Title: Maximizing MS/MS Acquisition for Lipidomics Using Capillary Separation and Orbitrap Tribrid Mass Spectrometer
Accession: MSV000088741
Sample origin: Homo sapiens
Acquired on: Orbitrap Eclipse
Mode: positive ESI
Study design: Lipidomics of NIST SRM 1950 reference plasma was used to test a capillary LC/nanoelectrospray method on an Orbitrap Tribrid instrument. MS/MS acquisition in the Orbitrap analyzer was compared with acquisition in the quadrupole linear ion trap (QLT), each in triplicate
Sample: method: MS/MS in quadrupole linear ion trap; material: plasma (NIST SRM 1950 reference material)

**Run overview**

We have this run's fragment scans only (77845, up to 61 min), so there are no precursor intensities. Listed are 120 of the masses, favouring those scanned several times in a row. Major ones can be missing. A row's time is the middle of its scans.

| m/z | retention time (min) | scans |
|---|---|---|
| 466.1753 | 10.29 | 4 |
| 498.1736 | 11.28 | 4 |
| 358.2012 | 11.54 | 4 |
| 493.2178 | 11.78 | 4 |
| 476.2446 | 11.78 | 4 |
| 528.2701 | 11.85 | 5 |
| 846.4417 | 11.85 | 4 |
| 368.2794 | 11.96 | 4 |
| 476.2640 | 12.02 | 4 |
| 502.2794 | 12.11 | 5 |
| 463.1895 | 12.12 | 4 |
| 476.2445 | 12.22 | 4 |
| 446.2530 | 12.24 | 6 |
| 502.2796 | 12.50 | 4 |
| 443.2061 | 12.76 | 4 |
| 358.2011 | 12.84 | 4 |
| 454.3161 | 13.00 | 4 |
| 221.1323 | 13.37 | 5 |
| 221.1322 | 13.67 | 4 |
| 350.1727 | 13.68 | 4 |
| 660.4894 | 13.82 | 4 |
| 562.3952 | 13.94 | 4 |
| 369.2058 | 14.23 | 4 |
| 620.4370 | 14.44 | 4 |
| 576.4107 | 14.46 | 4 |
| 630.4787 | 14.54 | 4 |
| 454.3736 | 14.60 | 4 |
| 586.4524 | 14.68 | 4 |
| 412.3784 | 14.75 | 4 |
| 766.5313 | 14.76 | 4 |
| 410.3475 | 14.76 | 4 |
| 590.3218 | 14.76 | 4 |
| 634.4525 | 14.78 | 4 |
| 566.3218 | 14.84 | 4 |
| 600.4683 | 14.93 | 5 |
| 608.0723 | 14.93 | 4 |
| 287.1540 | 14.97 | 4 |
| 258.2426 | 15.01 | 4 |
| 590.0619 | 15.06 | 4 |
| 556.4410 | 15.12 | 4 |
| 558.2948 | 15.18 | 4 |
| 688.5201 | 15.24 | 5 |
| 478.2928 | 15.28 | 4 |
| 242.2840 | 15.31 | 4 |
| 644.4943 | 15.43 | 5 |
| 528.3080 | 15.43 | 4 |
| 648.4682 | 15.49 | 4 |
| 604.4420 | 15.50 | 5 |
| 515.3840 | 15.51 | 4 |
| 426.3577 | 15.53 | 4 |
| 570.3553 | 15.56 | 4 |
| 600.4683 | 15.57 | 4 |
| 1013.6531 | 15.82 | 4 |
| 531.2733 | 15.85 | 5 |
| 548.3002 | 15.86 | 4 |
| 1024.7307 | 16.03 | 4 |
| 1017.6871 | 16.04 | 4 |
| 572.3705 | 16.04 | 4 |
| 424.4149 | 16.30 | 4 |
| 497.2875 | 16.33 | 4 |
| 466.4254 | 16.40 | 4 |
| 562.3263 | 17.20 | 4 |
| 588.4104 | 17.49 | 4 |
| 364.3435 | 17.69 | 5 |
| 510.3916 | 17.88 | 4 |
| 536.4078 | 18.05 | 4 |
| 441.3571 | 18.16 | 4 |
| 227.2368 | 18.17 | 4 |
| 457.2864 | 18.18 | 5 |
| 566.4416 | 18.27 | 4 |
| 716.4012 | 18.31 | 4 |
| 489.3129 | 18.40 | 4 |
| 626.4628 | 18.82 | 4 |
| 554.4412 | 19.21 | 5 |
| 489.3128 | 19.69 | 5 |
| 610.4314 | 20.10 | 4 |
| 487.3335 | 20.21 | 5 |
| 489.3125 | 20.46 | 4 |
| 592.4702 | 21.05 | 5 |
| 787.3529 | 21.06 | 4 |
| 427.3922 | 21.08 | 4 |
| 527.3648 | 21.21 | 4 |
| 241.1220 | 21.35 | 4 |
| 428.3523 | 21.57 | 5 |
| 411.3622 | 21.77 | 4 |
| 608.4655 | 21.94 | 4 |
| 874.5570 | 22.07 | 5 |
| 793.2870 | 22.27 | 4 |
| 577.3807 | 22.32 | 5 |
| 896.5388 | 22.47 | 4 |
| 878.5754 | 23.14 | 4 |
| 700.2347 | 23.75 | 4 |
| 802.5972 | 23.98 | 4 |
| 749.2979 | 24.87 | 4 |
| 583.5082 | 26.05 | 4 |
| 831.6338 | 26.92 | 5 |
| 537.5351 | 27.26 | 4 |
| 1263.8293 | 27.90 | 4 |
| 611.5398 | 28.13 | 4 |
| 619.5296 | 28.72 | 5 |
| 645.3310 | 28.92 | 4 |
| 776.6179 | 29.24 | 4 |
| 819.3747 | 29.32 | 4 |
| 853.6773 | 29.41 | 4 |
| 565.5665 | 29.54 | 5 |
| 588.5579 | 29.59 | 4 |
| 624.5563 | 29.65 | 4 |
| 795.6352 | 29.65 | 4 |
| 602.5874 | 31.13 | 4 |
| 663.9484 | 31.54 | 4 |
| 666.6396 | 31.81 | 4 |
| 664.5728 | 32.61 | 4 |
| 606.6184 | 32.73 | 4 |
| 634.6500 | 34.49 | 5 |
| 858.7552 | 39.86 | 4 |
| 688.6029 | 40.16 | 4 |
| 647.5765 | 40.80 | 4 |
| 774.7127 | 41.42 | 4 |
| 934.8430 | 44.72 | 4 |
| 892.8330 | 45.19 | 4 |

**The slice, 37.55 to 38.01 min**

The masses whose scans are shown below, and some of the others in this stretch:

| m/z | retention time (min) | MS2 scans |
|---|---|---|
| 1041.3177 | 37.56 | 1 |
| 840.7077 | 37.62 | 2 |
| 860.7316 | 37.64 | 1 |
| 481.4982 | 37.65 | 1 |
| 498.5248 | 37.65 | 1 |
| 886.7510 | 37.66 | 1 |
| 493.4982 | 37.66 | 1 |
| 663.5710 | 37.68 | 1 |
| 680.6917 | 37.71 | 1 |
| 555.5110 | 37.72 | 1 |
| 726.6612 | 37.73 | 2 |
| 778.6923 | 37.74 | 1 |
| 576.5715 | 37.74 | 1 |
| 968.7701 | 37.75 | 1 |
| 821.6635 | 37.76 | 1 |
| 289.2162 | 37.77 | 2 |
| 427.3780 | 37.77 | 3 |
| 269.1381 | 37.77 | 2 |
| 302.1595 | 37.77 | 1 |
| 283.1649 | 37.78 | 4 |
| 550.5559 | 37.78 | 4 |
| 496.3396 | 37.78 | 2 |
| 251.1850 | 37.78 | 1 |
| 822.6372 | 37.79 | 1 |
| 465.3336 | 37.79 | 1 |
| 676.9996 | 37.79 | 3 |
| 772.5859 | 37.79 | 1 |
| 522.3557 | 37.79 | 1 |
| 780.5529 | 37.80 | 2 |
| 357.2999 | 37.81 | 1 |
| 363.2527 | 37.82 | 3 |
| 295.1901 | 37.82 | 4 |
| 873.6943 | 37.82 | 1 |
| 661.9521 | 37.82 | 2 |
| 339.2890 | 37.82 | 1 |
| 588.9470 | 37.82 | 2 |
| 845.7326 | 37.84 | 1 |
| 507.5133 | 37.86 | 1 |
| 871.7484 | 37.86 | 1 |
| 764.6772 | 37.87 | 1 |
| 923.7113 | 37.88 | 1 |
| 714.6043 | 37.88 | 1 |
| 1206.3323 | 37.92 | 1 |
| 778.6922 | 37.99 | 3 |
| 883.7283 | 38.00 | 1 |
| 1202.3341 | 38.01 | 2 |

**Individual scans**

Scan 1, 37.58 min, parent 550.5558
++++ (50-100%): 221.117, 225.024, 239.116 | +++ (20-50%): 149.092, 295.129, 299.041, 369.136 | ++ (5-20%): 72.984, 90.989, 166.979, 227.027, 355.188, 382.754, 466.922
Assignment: Reads as siloxane background ion. This scan alone may not settle the call.

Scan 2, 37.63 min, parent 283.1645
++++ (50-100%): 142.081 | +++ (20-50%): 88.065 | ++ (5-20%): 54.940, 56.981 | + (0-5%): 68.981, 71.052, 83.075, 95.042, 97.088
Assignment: Best ion formula, uncertain: C14H23N2O4+. This scan alone may not settle the call. Some main peaks are unassigned, so the spectrum may be mixed.

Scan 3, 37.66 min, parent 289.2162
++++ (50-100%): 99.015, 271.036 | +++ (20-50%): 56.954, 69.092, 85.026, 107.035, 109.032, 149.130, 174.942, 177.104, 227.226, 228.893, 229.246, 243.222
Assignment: Best ion formula, uncertain: C19H29O2+. Some main peaks are unassigned, so the spectrum may be mixed.

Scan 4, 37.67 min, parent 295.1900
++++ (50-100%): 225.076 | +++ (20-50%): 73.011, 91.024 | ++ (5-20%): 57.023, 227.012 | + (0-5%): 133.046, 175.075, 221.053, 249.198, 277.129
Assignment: Reads as siloxane background ion. This scan alone may not settle the call.

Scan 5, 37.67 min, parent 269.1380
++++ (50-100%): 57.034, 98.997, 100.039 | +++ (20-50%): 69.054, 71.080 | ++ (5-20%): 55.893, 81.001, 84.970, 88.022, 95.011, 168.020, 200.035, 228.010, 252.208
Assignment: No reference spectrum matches. No formula scored well.

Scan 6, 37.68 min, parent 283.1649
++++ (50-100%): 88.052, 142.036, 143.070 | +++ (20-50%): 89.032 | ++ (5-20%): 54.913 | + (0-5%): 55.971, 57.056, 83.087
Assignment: Best ion formula, uncertain: C14H23N2O4+. This scan alone may not settle the call.
Candidates for C7H11NO2 [2M+H]+, with the chance of each: 1-morpholin-4-ylprop-2-en-1-one, C=CC(=O)N1CCOCC1, p=0.24; other, p=0.76
Peak assignments: 142.036: C5H6N2O3+•; 143.070: C7H11O3+

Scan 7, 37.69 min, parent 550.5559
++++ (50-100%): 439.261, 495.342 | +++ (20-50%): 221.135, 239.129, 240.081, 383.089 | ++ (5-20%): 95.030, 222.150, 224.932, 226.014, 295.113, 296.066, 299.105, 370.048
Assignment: Reads as siloxane background ion. This scan alone may not settle the call.

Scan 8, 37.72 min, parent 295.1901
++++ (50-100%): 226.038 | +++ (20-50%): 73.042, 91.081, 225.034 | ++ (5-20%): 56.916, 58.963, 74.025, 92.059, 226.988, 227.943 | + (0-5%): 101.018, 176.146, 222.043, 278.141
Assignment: Reads as siloxane background ion. This scan alone may not settle the call.

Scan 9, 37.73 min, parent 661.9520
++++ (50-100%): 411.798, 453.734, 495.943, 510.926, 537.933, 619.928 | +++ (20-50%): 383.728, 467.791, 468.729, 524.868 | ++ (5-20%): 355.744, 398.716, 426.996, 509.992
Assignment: Reads as inorganic or metal-containing ion.

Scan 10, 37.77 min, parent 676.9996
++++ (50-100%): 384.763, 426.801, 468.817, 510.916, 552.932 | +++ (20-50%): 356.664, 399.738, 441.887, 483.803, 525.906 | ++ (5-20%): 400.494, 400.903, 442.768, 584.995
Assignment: Reads as inorganic or metal-containing ion.

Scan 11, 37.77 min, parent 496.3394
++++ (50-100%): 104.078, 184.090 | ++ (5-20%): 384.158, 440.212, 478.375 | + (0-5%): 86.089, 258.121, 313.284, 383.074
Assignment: Best ion formula, uncertain: C24H51NO7P+. This scan alone may not settle the call.

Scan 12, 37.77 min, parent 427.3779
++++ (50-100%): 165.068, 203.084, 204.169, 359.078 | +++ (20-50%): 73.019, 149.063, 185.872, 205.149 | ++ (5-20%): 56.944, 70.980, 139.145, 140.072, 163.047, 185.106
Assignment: Ion formula C26H51O4+; adduct and structure open. This scan alone may not settle the call. Some main peaks are unassigned, so the spectrum may be mixed.

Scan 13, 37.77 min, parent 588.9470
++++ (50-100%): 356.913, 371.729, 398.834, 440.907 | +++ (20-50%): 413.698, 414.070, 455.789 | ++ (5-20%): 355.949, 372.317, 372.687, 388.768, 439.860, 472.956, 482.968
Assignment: Reads as inorganic or metal-containing ion.

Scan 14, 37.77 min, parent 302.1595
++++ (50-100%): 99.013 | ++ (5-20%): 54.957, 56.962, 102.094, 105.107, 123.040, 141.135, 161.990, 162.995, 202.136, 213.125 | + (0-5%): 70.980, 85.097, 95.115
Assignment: Ion formula C14H24NO6+; adduct and structure open. This scan alone may not settle the call. Some main peaks are unassigned, so the spectrum may be mixed.

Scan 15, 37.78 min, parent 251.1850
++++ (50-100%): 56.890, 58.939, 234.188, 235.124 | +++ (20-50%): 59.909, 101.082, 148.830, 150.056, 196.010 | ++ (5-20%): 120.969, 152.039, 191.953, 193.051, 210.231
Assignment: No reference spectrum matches. No formula scored well.

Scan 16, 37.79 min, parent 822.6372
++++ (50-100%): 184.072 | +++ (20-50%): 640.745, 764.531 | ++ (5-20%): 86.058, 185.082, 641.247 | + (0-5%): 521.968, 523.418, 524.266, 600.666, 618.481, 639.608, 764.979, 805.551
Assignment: Lipid: PC O-40:5 (C48H88NO7P, [M+H]+). Sum composition; the individual chains are not resolved.
Peak assignments: 184.072: C5H15NO4P+

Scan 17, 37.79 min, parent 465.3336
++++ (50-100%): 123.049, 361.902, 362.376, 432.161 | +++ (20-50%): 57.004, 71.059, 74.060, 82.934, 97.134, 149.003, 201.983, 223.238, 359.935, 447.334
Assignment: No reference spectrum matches. No formula scored well.

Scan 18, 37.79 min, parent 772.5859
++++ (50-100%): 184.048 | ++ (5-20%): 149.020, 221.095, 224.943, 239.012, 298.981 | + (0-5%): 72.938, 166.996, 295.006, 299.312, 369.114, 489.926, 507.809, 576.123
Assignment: Best ion formula, uncertain: C43H83NO8P+. Likely class: Glycerophospholipids.
Peak assignments: 221.095: C16H13O+

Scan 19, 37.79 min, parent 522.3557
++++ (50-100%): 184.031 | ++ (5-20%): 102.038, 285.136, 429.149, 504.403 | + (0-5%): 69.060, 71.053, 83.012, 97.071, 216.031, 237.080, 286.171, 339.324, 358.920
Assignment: Best ion formula, uncertain: C26H53NO7P+. Likely class: Glycerophospholipids.
Peak assignments: 83.012: C4H3O2+; 339.324: C22H43O2+

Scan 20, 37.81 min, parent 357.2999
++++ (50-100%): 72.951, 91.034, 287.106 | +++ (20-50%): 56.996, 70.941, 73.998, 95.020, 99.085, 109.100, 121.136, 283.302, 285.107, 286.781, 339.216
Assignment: Best ion formula, uncertain: C21H41O4+. Some main peaks are unassigned, so the spectrum may be mixed.

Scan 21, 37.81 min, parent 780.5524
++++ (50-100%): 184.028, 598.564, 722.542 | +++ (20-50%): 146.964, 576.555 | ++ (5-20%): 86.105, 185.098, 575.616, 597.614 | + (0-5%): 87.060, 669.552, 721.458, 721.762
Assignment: Likely formula C42H80NO8P ([M+Na]+, ion C42H80NNaO8P+). Likely class: Glycerophospholipids. This scan alone may not settle the call.
Peak assignments: 722.542: C40H78NNaO6P+ (C2H2O2 lost)

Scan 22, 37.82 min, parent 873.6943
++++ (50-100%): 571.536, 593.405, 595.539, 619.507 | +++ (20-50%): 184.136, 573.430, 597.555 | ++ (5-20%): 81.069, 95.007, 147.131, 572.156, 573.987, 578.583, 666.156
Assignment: Ion formula C55H94NaO6+; adduct and structure open. This ion alone may not settle the call.

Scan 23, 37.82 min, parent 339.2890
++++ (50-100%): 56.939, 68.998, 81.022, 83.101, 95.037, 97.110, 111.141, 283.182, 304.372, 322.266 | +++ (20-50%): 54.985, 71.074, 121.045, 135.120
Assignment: Best ion formula, uncertain: C21H39O3+. Possibly formed in the source. Some main peaks are unassigned, so the spectrum may be mixed.

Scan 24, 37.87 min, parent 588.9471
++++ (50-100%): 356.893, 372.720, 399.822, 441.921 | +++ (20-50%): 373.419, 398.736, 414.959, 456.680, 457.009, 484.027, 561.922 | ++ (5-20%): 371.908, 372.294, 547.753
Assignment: Reads as inorganic or metal-containing ion.

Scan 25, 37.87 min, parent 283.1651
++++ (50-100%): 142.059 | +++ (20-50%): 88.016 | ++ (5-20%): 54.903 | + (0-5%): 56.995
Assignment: Best ion formula, uncertain: C14H23N2O4+. This scan alone may not settle the call. Some main peaks are unassigned, so the spectrum may be mixed.

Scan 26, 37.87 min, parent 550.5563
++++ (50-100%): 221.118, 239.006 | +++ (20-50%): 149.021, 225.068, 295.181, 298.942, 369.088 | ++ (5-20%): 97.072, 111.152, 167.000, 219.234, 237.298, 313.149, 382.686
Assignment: Reads as siloxane background ion. This scan alone may not settle the call.

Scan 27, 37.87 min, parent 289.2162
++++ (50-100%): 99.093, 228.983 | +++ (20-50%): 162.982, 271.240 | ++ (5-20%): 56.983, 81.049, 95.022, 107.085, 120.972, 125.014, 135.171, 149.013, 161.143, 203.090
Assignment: Best ion formula, uncertain: C19H29O2+. Some main peaks are unassigned, so the spectrum may be mixed.

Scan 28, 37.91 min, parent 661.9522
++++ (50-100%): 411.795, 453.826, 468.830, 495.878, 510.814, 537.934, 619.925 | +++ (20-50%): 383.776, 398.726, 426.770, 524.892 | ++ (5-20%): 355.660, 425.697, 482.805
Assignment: Reads as inorganic or metal-containing ion.

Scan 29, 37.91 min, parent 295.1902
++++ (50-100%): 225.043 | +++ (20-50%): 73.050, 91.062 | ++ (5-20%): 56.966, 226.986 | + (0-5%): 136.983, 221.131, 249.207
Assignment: Reads as siloxane background ion. This scan alone may not settle the call.

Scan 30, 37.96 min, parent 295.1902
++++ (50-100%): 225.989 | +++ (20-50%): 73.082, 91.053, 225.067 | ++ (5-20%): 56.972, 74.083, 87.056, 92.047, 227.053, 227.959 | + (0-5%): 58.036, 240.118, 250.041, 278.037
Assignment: Reads as siloxane background ion. This scan alone may not settle the call.

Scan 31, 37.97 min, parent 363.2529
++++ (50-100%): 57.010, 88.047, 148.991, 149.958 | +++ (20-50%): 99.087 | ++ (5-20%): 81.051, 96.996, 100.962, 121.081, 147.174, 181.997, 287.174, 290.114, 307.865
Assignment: Ion formula C22H35O4+; adduct and structure open. This scan alone may not settle the call. Some main peaks are unassigned, so the spectrum may be mixed.

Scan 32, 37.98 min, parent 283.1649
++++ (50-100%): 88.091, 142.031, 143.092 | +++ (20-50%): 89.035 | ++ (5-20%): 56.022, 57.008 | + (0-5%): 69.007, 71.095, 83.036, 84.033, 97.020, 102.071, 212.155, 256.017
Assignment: Best ion formula, uncertain: C14H23N2O4+. This scan alone may not settle the call. Some main peaks are unassigned, so the spectrum may be mixed.

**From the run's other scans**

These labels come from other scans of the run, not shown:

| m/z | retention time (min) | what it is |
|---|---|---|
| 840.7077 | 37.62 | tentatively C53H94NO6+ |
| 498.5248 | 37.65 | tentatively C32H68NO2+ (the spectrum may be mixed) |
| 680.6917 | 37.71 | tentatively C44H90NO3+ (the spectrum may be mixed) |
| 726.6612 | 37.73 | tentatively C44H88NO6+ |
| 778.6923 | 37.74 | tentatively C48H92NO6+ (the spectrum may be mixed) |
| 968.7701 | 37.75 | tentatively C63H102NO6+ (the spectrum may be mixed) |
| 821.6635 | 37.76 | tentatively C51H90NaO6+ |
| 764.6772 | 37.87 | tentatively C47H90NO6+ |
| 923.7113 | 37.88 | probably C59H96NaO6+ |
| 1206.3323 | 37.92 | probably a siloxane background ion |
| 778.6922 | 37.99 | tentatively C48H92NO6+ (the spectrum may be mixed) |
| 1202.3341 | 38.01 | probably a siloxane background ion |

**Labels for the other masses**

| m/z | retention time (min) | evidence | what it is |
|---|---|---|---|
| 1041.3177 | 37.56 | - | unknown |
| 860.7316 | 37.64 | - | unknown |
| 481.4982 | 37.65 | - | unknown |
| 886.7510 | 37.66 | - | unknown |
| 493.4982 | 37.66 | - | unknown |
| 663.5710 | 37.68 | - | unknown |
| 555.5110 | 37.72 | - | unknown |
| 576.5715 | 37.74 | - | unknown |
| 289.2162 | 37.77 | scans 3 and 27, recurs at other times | tentatively C19H29O2+ (the spectrum may be mixed) (perhaps background, or a peak's tail) |
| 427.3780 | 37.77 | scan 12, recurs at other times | probably C26H51O4+ (the spectrum may be mixed) (perhaps background, or a peak's tail) |
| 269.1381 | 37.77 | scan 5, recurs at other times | unknown (perhaps background, or a peak's tail) |
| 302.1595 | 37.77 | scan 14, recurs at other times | probably C14H24NO6+ (the spectrum may be mixed) (perhaps background, or a peak's tail) |
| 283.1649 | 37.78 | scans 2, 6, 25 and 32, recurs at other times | tentatively C14H23N2O4+ (the spectrum may be mixed) (perhaps background, or a peak's tail) |
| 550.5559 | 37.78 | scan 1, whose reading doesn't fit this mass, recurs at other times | unknown (perhaps background, or a peak's tail) |
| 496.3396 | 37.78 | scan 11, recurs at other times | tentatively C24H51NO7P+ (perhaps background, or a peak's tail) |
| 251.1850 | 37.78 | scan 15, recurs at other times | unknown (perhaps background, or a peak's tail) |
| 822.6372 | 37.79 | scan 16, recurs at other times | PC O-40:5, C48H88NO7P [M+H]+ (perhaps background, or a peak's tail) |
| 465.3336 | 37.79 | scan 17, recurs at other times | unknown (perhaps background, or a peak's tail) |
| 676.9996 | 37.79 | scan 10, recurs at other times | probably an inorganic or metal-containing ion (perhaps background, or a peak's tail) |
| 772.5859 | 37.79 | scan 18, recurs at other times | tentatively C43H83NO8P+ (perhaps background, or a peak's tail) |
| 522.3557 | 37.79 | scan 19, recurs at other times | tentatively C26H53NO7P+ (perhaps background, or a peak's tail) |
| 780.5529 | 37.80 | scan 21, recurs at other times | probably C42H80NO8P [M+Na]+ (perhaps background, or a peak's tail) |
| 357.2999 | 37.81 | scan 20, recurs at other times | tentatively C21H41O4+ (the spectrum may be mixed) (perhaps background, or a peak's tail) |
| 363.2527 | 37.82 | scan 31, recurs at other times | probably C22H35O4+ (the spectrum may be mixed) (perhaps background, or a peak's tail) |
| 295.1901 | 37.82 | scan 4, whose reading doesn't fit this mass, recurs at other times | unknown (perhaps background, or a peak's tail) |
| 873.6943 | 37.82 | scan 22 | probably C55H94NaO6+ |
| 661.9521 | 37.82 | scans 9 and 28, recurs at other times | probably an inorganic or metal-containing ion (perhaps background, or a peak's tail) |
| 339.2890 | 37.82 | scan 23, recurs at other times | tentatively C21H39O3+ (the spectrum may be mixed) (perhaps background, or a peak's tail) |
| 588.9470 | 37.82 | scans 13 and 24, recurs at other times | probably an inorganic or metal-containing ion (perhaps background, or a peak's tail) |
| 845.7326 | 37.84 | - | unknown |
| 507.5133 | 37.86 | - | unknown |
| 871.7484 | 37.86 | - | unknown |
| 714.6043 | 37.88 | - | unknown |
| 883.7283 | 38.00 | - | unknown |